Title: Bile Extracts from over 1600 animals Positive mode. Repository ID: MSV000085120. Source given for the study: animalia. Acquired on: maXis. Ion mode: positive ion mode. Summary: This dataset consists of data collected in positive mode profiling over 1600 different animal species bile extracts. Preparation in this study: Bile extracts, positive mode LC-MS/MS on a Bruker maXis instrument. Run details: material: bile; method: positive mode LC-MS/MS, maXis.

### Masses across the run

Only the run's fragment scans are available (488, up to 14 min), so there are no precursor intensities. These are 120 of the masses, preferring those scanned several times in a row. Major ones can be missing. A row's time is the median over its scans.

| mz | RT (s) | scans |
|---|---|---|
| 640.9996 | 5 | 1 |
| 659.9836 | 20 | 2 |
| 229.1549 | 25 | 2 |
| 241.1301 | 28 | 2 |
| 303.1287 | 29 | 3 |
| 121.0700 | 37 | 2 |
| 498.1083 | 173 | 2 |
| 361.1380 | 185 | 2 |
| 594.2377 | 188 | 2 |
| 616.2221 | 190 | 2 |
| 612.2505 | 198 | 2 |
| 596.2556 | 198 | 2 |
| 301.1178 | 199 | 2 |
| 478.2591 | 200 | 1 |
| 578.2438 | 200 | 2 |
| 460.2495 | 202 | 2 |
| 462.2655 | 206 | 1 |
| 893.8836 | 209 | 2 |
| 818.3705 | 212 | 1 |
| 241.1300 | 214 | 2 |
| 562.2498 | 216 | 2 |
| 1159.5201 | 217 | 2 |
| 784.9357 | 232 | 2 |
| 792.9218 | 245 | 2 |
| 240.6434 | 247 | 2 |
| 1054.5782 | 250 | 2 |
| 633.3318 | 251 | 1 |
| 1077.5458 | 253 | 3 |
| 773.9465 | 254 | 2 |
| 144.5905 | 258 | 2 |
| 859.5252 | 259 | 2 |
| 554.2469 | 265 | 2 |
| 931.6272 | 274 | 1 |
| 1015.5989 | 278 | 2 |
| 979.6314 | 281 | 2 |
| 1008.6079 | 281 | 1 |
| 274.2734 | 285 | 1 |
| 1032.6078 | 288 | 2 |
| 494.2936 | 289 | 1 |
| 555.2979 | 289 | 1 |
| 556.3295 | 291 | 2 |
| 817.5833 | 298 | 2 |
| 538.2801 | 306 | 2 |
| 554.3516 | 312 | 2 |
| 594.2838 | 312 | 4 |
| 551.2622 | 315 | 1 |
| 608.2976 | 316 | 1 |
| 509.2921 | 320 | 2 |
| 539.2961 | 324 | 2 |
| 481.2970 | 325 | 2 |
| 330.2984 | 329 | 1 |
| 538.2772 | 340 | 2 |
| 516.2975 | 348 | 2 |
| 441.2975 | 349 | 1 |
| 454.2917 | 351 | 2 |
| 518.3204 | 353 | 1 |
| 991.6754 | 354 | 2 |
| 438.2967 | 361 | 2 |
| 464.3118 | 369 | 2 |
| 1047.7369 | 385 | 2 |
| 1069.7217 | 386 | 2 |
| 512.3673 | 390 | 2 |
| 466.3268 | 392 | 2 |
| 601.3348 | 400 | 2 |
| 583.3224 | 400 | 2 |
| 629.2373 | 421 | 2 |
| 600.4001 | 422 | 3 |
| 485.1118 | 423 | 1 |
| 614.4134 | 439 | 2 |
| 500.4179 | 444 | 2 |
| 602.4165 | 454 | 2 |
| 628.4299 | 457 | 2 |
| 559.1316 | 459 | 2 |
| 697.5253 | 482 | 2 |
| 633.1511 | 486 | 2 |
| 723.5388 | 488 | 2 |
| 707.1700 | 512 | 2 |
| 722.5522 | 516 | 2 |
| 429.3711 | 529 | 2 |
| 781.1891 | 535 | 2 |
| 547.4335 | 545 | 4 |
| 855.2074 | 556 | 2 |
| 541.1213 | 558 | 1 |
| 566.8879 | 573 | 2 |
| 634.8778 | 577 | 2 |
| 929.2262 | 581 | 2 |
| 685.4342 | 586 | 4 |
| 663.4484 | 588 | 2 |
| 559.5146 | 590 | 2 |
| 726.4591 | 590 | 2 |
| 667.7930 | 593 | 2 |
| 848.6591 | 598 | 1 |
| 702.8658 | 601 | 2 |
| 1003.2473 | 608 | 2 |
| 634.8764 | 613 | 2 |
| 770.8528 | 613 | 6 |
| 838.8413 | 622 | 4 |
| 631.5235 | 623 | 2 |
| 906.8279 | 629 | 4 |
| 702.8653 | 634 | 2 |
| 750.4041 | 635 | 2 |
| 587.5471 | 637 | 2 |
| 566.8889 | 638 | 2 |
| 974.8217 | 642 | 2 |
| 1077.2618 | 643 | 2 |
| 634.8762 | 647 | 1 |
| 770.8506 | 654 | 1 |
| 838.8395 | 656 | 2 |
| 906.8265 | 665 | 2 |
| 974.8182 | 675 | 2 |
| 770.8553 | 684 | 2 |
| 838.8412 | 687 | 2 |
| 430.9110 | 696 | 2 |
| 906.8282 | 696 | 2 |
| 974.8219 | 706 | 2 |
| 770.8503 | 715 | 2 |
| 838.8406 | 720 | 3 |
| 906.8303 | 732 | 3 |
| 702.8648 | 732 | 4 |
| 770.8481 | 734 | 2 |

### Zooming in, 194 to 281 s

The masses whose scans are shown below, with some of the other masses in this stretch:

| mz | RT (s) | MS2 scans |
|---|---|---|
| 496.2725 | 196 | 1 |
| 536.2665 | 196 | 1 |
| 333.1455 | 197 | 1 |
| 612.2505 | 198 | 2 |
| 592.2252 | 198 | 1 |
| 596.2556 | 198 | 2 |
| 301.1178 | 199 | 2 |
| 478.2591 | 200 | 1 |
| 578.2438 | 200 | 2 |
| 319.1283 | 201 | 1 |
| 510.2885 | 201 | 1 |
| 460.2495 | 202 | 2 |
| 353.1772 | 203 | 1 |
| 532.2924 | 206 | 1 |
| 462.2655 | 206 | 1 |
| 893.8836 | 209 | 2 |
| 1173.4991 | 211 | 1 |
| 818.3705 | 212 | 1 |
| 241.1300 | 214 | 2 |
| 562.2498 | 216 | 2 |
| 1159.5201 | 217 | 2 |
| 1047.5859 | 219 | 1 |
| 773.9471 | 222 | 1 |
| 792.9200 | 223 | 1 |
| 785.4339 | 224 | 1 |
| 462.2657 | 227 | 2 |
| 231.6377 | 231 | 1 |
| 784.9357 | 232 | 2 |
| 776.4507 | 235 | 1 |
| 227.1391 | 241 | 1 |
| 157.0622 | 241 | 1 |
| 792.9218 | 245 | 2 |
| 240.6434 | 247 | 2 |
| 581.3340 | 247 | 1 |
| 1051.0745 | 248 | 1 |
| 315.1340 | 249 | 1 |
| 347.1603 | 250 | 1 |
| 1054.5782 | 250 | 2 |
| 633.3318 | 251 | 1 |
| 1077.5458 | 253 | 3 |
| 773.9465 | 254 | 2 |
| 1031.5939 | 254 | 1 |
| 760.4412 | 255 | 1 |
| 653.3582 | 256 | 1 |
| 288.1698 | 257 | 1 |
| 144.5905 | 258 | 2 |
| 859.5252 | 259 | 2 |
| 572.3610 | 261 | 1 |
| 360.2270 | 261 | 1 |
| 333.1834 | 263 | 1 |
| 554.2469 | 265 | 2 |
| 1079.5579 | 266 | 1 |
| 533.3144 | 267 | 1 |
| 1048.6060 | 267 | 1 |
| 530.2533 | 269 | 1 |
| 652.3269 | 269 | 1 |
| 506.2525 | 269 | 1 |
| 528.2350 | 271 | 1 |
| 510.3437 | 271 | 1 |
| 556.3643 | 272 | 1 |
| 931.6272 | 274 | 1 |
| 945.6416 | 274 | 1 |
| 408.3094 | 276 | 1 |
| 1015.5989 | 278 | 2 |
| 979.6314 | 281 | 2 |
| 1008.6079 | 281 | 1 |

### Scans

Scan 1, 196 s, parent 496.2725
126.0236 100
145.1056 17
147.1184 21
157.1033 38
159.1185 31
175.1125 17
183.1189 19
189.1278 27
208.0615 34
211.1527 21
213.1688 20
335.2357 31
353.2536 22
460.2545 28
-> Ion formula C26H42NO6S+; adduct and structure open. Class: Steroids and steroid derivatives.
Fragment ions: 126.0236 C2H8NO3S+; 145.1056 C8H17S+; 147.1184 C11H15+; 159.1185 C12H15+; 175.1125 C12H15O+; 183.1189 C14H15+; 189.1278 C13H17O+; 208.0615 C10H10NO4+; 211.1527 C13H23S+; 213.1688 C13H25S+; 335.2357 C24H31O+; 353.2536 C21H37O2S+; 460.2545 C26H38NO4S+

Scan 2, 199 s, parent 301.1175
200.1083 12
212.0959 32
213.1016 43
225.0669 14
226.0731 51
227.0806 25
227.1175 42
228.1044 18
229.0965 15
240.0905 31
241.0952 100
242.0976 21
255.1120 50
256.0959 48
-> C16H17N2O4+; most likely C16H16N2O4 as [M+H]+. No structure assigned.
Fragment ions: 200.1083 C13H14NO+; 213.1016 C13H13N2O+; 225.0669 C13H9N2O2+; 227.0806 C13H11N2O2+; 227.1175 C14H15N2O+; 228.1044 C14H14NO2+; 229.0965 C13H13N2O2+; 255.1120 C15H15N2O2+; 256.0959 C15H14NO3+

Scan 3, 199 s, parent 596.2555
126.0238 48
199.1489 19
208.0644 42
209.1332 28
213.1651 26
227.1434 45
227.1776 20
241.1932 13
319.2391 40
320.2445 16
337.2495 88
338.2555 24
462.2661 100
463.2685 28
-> Tentatively 3-Sulfocholyltaurine, CC(CCC(=O)NCCS(=O)(=O)O)C1CCC2C3C(O)CC4CC(OS(=O)(=O)O)CCC4(C)C3CC(O)C12C or a related isomer (C26H45NO10S2, [M+H]+). Class: Steroids and steroid derivatives.
Chance of each structure for C26H45NO10S2 [M+H]+: 3-Sulfocholyltaurine, CC(CCC(=O)NCCS(=O)(=O)O)C1CCC2C3C(O)CC4CC(OS(=O)(=O)O)CCC4(C)C3CC(O)C12C 40%; CC(CCC(=O)NCCS(=O)(=O)O)C1CCC2C3C(OS(=O)(=O)O)CC4CC(O)CCC4(C)C3CC(O)C12C 13%; CC(CCC(=O)NCCS(=O)(=O)O)C1CCC2C3C(OS(=O)(=O)O)C(O)C4CC(O)CCC4(C)C3CCC12C 6%; something else 41%
Fragment ions: 199.1489 C15H19+; 208.0644 C7H14NO4S+; 209.1332 C16H17+; 213.1651 C16H21+; 227.1434 C16H19O+

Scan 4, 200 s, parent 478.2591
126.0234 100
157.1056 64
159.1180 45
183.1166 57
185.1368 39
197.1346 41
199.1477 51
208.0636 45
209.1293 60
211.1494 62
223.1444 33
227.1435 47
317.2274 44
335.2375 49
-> Ion formula C26H40NO5S+; adduct and structure open. Class: Steroids and steroid derivatives.
Fragment ions: 126.0234 C2H8NO3S+; 157.1056 C9H17S+; 159.1180 C12H15+; 183.1166 C14H15+; 185.1368 C11H21S+; 199.1477 C15H19+; 208.0636 C7H14NO4S+; 211.1494 C16H19+; 227.1435 C16H19O+; 317.2274 C24H29+; 335.2375 C24H31O+

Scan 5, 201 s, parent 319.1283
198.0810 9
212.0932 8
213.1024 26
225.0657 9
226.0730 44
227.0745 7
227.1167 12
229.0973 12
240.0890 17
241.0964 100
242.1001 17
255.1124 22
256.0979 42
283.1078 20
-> C16H19N2O5+; most likely C16H18N2O5 as [M+H]+. No structure assigned.
Chance of each structure for C16H18N2O5 [M+H]+: C=CC1=C(C)C(O)(C=C2NC(=O)C(CCC(=O)O)=C2C)NC1=O 10%; C=CC1=C(C)C(=O)NC1(O)C=C1NC(=O)C(CCC(=O)O)=C1C 8%; C=CC1=C(C)C(=O)NC1=CC1(O)NC(=O)C(CCC(=O)O)=C1C 5%; something else 77%
Fragment ions: 212.0932 C10H14NO4+; 213.1024 C13H13N2O+; 225.0657 C13H9N2O2+; 226.0730 C10H12NO5+; 227.1167 C14H15N2O+; 229.0973 C13H13N2O2+; 240.0890 C11H14NO5+; 241.0964 C14H13N2O2+; 255.1124 C15H15N2O2+; 256.0979 C15H14NO3+; 283.1078 C16H15N2O3+

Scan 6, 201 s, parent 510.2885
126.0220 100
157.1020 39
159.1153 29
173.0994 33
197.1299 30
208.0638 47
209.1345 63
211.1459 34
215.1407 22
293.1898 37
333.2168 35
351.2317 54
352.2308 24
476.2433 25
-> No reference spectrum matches. Formula: undetermined. Low-mass fragments fit 157.1020 C12H13+.

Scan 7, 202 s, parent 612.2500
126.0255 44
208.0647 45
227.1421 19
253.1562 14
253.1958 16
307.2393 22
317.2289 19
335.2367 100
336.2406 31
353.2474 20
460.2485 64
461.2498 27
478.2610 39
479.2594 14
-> Ion formula probably C26H46NO11S2+. This ion alone may not settle the call.
Fragment ions: 208.0647 C7H14NO4S+; 227.1421 C16H19O+; 253.1958 C19H25+; 335.2367 C24H31O+; 353.2474 C24H33O2+

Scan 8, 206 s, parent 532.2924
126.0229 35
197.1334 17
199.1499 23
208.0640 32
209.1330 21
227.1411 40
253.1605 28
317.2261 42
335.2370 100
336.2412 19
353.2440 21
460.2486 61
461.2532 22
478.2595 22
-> C26H46NO8S+; most likely C26H45NO8S as [M+H]+. No structure assigned. Class: Steroids and steroid derivatives.
Chance of each structure for C26H45NO8S [M+H]+: CC(CCC(=O)NCCS(=O)(=O)O)C1CCC2(O)C3C(O)CC4CC(O)CC(O)C4(C)C3CCC12C 4%; CC(CCC(=O)NCCS(=O)(=O)O)C1CCC2C3C(O)C(O)C4CC(O)CCC4(C)C3CC(O)C12C (in silico) 3%; CC(CCC(=O)NCCS(=O)(=O)O)C1CCC2C3C(O)CC4CC(O)CC(O)C4(C)C3CC(O)C12C (in silico) 3%; something else 90%
Fragment ions: 126.0229 C2H8NO3S+; 197.1334 C15H17+; 199.1499 C15H19+; 208.0640 C7H14NO4S+; 209.1330 C16H17+; 317.2261 C24H29+; 335.2370 C24H31O+

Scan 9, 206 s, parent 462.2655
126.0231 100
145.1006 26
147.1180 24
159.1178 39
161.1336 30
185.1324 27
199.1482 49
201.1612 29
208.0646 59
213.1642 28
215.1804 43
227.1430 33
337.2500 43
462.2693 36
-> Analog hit: Taurodeoxycholic acid | CC(CCC(=O)NCCS(=O)(=O)O)C1CCC2C3CCC4CC(O)CCC4(C)C3CC(O)C12C | [M+H-2H2O]+ | delta -2.0157 | -H2. Ion formula C26H40NO4S+. The scaffold is a hypothesis.
Fragment ions: 126.0231 C2H8NO3S+; 145.1006 C11H13+; 147.1180 C11H15+; 159.1178 C12H15+; 161.1336 C12H17+; 185.1324 C14H17+; 199.1482 C15H19+; 208.0646 C7H14NO4S+; 213.1642 C16H21+; 215.1804 C16H23+; 227.1430 C16H19O+; 462.2693 precursor

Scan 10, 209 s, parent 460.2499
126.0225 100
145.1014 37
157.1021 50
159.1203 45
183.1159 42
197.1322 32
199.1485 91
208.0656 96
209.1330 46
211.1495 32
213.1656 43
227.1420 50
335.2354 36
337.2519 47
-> Level 4: C26H38NO4S+.
Fragment ions: 126.0225 C2H8NO3S+; 145.1014 C11H13+; 157.1021 C12H13+; 159.1203 C9H19S+; 183.1159 C14H15+; 197.1322 C15H17+; 199.1485 C15H19+; 208.0656 C7H14NO4S+; 209.1330 C16H17+; 211.1495 C16H19+; 213.1656 C16H21+; 227.1420 C16H19O+; 335.2354 C24H31O+; 337.2519 C24H33O+

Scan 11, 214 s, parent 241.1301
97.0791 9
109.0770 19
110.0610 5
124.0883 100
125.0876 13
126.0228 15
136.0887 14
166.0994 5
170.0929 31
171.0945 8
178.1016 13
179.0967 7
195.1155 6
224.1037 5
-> C10H17N4O3+; most likely C10H16N4O3 as [M+H]+. No structure assigned. Class: Peptidomimetics.
Chance of each structure for C10H16N4O3 [M+H]+: Balenine, Cn1cnc(CC(NC(=O)CCN)C(=O)O)c1 10%; Anserine, Cn1cncc1CC(NC(=O)CCN)C(=O)O 10%; 2-(3-aminopropanoylamino)-3-(4H-imidazol-4-yl)butanoic acid, CC(C1C=NC=N1)C(NC(=O)CCN)C(=O)O 5%; something else 75%
Fragment ions: 109.0770 C6H9N2+; 110.0610 C6H8NO+; 124.0883 C6H10N3+; 170.0929 C7H12N3O2+; 224.1037 C10H14N3O3+

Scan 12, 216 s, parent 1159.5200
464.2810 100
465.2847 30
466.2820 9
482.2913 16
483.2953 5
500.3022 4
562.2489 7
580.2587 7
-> Level 3: C26H45NO9S2 | [2M+H]+ | C1(O)CC2C(CCC3CC(OS(=O)(=O)O)CCC32C)C2CCC(C(C)CCC(=O)NCCS(=O)(=O)O)C12C or isomer

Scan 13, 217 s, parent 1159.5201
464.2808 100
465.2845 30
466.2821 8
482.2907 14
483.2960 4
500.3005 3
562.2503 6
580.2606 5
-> [2M+H]+ of C26H45NO9S2; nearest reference CC(CCC(=O)NCCS(=O)(=O)O)C1CCC2C3CCC4CC(OS(=O)(=O)O)CCC4(C)C3CC(O)C12C, or a close isomer.

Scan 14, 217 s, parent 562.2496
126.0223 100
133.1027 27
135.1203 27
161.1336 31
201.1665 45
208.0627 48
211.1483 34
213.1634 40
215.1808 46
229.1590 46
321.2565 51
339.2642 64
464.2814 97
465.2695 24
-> Comes out with scan 12, and together they fit one molecule, C26H45NO9S2, as [2M+H]+ there and [M+H-H2O]+ here. So this ion is probably C26H44NO8S2+.
Fragment ions: 126.0223 C2H8NO3S+; 133.1027 C10H13+; 161.1336 C12H17+; 201.1665 C12H25S+; 211.1483 C16H19+; 213.1634 C16H21+; 215.1808 C16H23+; 229.1590 C16H21O+; 321.2565 C24H33+; 465.2695 C26H41O5S+

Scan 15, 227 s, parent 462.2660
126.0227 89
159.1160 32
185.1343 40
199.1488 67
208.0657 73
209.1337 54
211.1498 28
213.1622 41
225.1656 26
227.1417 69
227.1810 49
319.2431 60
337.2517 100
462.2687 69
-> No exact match. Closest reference: Taurodeoxycholic acid, CC(CCC(=O)NCCS(=O)(=O)O)C1CCC2C3CCC4CC(O)CCC4(C)C3CC(O)C12C ([M+H-2H2O]+ 464.2829), shifted by -2.0157 (-H2). Ion formula C26H40NO4S+. The formula is firmer than the structure.
Fragment ions: 126.0227 C2H8NO3S+; 159.1160 C12H15+; 185.1343 C14H17+; 199.1488 C15H19+; 208.0657 C7H14NO4S+; 209.1337 C16H17+; 211.1498 C16H19+; 225.1656 C17H21+; 227.1417 C16H19O+; 227.1810 C17H23+; 319.2431 C24H31+; 337.2517 C24H33O+; 462.2687 precursor

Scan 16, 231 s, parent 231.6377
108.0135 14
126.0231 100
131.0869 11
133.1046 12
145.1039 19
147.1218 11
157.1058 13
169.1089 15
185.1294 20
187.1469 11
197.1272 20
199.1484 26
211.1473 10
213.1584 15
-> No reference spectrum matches. Formula: undetermined.

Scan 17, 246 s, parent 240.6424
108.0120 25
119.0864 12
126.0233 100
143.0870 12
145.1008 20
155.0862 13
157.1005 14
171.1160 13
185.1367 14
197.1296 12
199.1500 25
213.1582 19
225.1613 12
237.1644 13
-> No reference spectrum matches. Formula: undetermined.

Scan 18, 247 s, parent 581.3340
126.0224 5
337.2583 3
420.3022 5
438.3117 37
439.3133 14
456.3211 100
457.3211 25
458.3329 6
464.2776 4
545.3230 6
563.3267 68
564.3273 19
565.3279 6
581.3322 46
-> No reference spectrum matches. Tentative formulas, best first: C30H50N2O7P+ 0.65. If right, neutral C30H49N2O7P, [M+H]+. Losses from the precursor: H2O to 563.3267.

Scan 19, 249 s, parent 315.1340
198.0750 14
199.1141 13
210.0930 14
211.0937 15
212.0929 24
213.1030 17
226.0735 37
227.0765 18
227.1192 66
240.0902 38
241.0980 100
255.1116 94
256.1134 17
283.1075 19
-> C17H19N2O4+; most likely C17H18N2O4 as [M+H]+. No structure assigned.
Fragment ions: 198.0750 C9H12NO4+; 199.1141 C14H15O+; 210.0930 C14H12NO+; 212.0929 C10H14NO4+; 213.1030 C13H13N2O+; 227.1192 C14H15N2O+; 241.0980 C14H13N2O2+; 255.1116 C15H15N2O2+; 283.1075 C16H15N2O3+

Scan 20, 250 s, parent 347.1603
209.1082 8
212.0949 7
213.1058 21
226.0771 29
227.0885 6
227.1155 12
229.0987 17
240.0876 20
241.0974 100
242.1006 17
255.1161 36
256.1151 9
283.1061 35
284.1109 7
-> C18H23N2O5+; most likely C18H22N2O5 as [M+H]+. No structure assigned.
Fragment ions: 209.1082 C14H13N2+; 229.0987 C13H13N2O2+; 240.0876 C11H14NO5+; 241.0974 C14H13N2O2+; 283.1061 C16H15N2O3+

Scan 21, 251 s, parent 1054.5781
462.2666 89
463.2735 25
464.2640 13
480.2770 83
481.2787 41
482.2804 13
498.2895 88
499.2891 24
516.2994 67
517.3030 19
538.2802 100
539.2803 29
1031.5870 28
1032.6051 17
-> Ion formula C52H90N2NaO14S2+; adduct and structure open. What was isolated is the M+1 isotope of that ion.

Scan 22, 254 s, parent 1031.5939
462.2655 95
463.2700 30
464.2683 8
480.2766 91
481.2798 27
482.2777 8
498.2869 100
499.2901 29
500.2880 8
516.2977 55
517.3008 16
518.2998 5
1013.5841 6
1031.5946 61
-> Ion formula C52H91N2O14S2+; adduct and structure open. Class: Steroids and steroid derivatives.
Fragment ions: 1013.5841 C52H89N2O13S2+; 1031.5946 precursor

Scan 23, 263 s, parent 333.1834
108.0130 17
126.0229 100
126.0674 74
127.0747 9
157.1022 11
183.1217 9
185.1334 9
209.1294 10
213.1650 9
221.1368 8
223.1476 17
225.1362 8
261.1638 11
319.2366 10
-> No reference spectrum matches. Tentative formulas, best first: C15H29N2O4S+ 0.20. Low-mass fragments fit 157.1022 C12H13+.

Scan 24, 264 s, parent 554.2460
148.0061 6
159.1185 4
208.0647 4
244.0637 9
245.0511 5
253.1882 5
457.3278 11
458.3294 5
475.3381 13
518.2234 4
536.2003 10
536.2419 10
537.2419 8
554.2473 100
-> Ion formula probably C29H36N3O8+. This scan alone may not settle the call.

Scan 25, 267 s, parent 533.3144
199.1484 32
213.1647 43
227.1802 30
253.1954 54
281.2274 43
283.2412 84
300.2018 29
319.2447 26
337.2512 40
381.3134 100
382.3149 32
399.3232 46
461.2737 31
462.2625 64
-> Ion formula probably C27H49O8S+. Class: Steroids and steroid derivatives.
Fragment ions: 199.1484 C15H19+; 213.1647 C16H21+; 227.1802 C17H23+; 253.1954 C19H25+; 281.2274 C21H29+; 283.2412 C21H31+; 337.2512 C24H33O+; 461.2737 C27H41O4S+

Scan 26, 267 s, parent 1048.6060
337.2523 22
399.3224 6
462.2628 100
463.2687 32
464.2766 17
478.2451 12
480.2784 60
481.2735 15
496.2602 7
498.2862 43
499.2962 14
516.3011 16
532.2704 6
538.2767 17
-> Ion formula C52H94N3O14S2+; adduct and structure open. This ion alone may not settle the call.
Fragment ions: 399.3224 C22H43N2O4+

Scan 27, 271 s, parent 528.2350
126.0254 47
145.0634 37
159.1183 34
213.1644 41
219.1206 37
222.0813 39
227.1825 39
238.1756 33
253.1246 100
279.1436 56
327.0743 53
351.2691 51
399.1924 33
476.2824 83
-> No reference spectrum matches. Formula: undetermined. Losses from the precursor: C5H7NO3 to 399.1924. Low-mass fragments fit 159.1183 C12H15+.

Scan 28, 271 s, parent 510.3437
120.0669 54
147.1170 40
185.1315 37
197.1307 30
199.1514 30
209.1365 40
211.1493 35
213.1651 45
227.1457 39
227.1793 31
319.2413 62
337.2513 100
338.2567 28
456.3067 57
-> Ion formula C28H48NO7+; adduct and structure open.

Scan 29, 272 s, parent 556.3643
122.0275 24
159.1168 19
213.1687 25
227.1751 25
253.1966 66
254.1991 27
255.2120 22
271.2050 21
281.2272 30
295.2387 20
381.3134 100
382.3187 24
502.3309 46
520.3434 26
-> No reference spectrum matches. Formula: undetermined. Losses from the precursor: 2 H2O to 520.3434.

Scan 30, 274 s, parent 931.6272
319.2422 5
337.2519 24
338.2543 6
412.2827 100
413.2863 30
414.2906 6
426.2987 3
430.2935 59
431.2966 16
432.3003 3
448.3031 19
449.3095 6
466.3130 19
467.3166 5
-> Ion formula C52H87N2O12+; adduct and structure open. Class: Steroids and steroid derivatives.
Fragment ions: 319.2422 C24H31+; 466.3130 C33H40NO+

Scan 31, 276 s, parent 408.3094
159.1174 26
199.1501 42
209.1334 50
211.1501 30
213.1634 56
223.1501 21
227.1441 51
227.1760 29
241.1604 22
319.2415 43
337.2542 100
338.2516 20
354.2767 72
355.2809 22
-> C24H42NO4+; most likely C24H41NO4 as [M+H]+. No structure assigned. Class: Steroids and steroid derivatives.
Chance of each structure for C24H41NO4 [M+H]+: CC(CCC(N)=O)C1CCC2C3C(O)CC4CC(O)CCC4(C)C3CC(O)C12C 45%; CC(CCC(=O)O)C1CCC2C3C(O)CC4CC(N)CCC4(C)C3CC(O)C12C 5%; something else 50%
Fragment ions: 159.1174 C12H15+; 199.1501 C15H19+; 209.1334 C16H17+; 211.1501 C16H19+; 213.1634 C16H21+; 223.1501 C17H19+; 319.2415 C24H31+; 337.2542 C24H33O+; 338.2516 C23H32NO+

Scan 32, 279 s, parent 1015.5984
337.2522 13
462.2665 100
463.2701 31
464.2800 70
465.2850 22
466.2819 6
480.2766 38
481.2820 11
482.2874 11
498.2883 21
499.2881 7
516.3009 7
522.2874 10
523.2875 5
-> Ion formula probably C54H88NaO16+. This ion alone may not settle the call.

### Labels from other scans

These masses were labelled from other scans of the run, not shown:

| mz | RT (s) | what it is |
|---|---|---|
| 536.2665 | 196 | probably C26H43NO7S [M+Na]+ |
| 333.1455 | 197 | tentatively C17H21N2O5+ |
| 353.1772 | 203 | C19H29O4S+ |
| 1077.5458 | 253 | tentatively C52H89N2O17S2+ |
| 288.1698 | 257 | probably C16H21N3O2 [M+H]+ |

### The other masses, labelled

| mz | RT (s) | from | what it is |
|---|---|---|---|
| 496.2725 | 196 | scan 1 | C26H42NO6S+ |
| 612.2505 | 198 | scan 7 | tentatively C26H46NO11S2+ |
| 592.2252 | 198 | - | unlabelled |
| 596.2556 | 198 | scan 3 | tentatively 3-Sulfocholyltaurine or an isomer, C26H45NO10S2 [M+H]+ |
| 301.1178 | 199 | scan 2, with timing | probably [M+H-H2O]+ of the molecule that gives 319.1283 (C16H18N2O5) |
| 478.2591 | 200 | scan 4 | C26H40NO5S+ |
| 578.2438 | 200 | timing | probably [M+H-H2O]+ of the molecule that gives 596.2556 (tentatively 3-Sulfocholyltaurine or an isomer) |
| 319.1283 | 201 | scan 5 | probably C16H18N2O5 [M+H]+ |
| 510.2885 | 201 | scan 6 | unlabelled |
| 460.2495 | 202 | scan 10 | C26H38NO4S+ |
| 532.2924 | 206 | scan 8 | probably C26H45NO8S [M+H]+ |
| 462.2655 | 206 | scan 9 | C26H40NO4S+ |
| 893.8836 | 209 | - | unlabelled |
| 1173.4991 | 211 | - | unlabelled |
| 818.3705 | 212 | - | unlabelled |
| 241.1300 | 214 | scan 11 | probably C10H16N4O3 [M+H]+ |
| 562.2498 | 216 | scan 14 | probably C26H45NO9S2 [M+H-H2O]+ |
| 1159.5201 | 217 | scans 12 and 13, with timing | probably [2M+H]+ of the molecule that gives 562.2498 (C26H45NO9S2) |
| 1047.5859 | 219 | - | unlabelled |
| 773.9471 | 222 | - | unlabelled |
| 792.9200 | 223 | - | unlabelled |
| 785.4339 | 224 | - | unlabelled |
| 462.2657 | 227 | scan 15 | C26H40NO4S+ |
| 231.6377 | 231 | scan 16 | unlabelled |
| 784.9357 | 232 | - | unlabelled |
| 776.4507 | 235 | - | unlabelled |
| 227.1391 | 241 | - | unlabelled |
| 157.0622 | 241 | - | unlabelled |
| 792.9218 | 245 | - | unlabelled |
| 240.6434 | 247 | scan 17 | unlabelled |
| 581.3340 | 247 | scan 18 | unlabelled |
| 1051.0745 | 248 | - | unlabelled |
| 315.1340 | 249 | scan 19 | probably C17H18N2O4 [M+H]+ |
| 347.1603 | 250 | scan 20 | probably C18H22N2O5 [M+H]+ |
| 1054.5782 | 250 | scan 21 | perhaps an isotope peak of C52H90N2NaO14S2+ |
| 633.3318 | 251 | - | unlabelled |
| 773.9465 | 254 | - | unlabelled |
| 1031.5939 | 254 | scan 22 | C52H91N2O14S2+ |
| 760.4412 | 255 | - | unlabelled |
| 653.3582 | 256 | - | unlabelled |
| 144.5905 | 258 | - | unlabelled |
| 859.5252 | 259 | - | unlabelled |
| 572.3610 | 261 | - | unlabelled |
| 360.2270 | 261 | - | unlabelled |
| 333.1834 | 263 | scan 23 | unlabelled |
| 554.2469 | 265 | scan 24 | tentatively C29H36N3O8+ |
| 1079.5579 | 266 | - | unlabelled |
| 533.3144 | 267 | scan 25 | tentatively C27H49O8S+ |
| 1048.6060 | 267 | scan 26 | probably C52H94N3O14S2+ |
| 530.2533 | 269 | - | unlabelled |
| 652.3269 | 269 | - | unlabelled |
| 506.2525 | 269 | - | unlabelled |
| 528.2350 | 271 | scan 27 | unlabelled |
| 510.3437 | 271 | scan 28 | probably C28H48NO7+ |
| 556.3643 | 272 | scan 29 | unlabelled |
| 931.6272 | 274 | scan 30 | C52H87N2O12+ |
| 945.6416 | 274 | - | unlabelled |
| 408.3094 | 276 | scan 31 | probably C24H41NO4 [M+H]+ |
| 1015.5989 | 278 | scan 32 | tentatively C54H88NaO16+ |
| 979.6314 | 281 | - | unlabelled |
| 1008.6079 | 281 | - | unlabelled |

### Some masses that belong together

- At 198 s, 2 masses probably come from one molecule, tentatively 3-Sulfocholyltaurine or an isomer (C26H45NO10S2): 596.2556 [M+H]+ and 578.2438 [M+H-H2O]+.
- At 201 s, 2 masses probably come from one molecule, C16H18N2O5: 319.1283 [M+H]+ and 301.1178 [M+H-H2O]+.
- At 216 s, 2 masses probably come from one molecule, C26H45NO9S2: 562.2498 [M+H-H2O]+ and 1159.5201 [2M+H]+.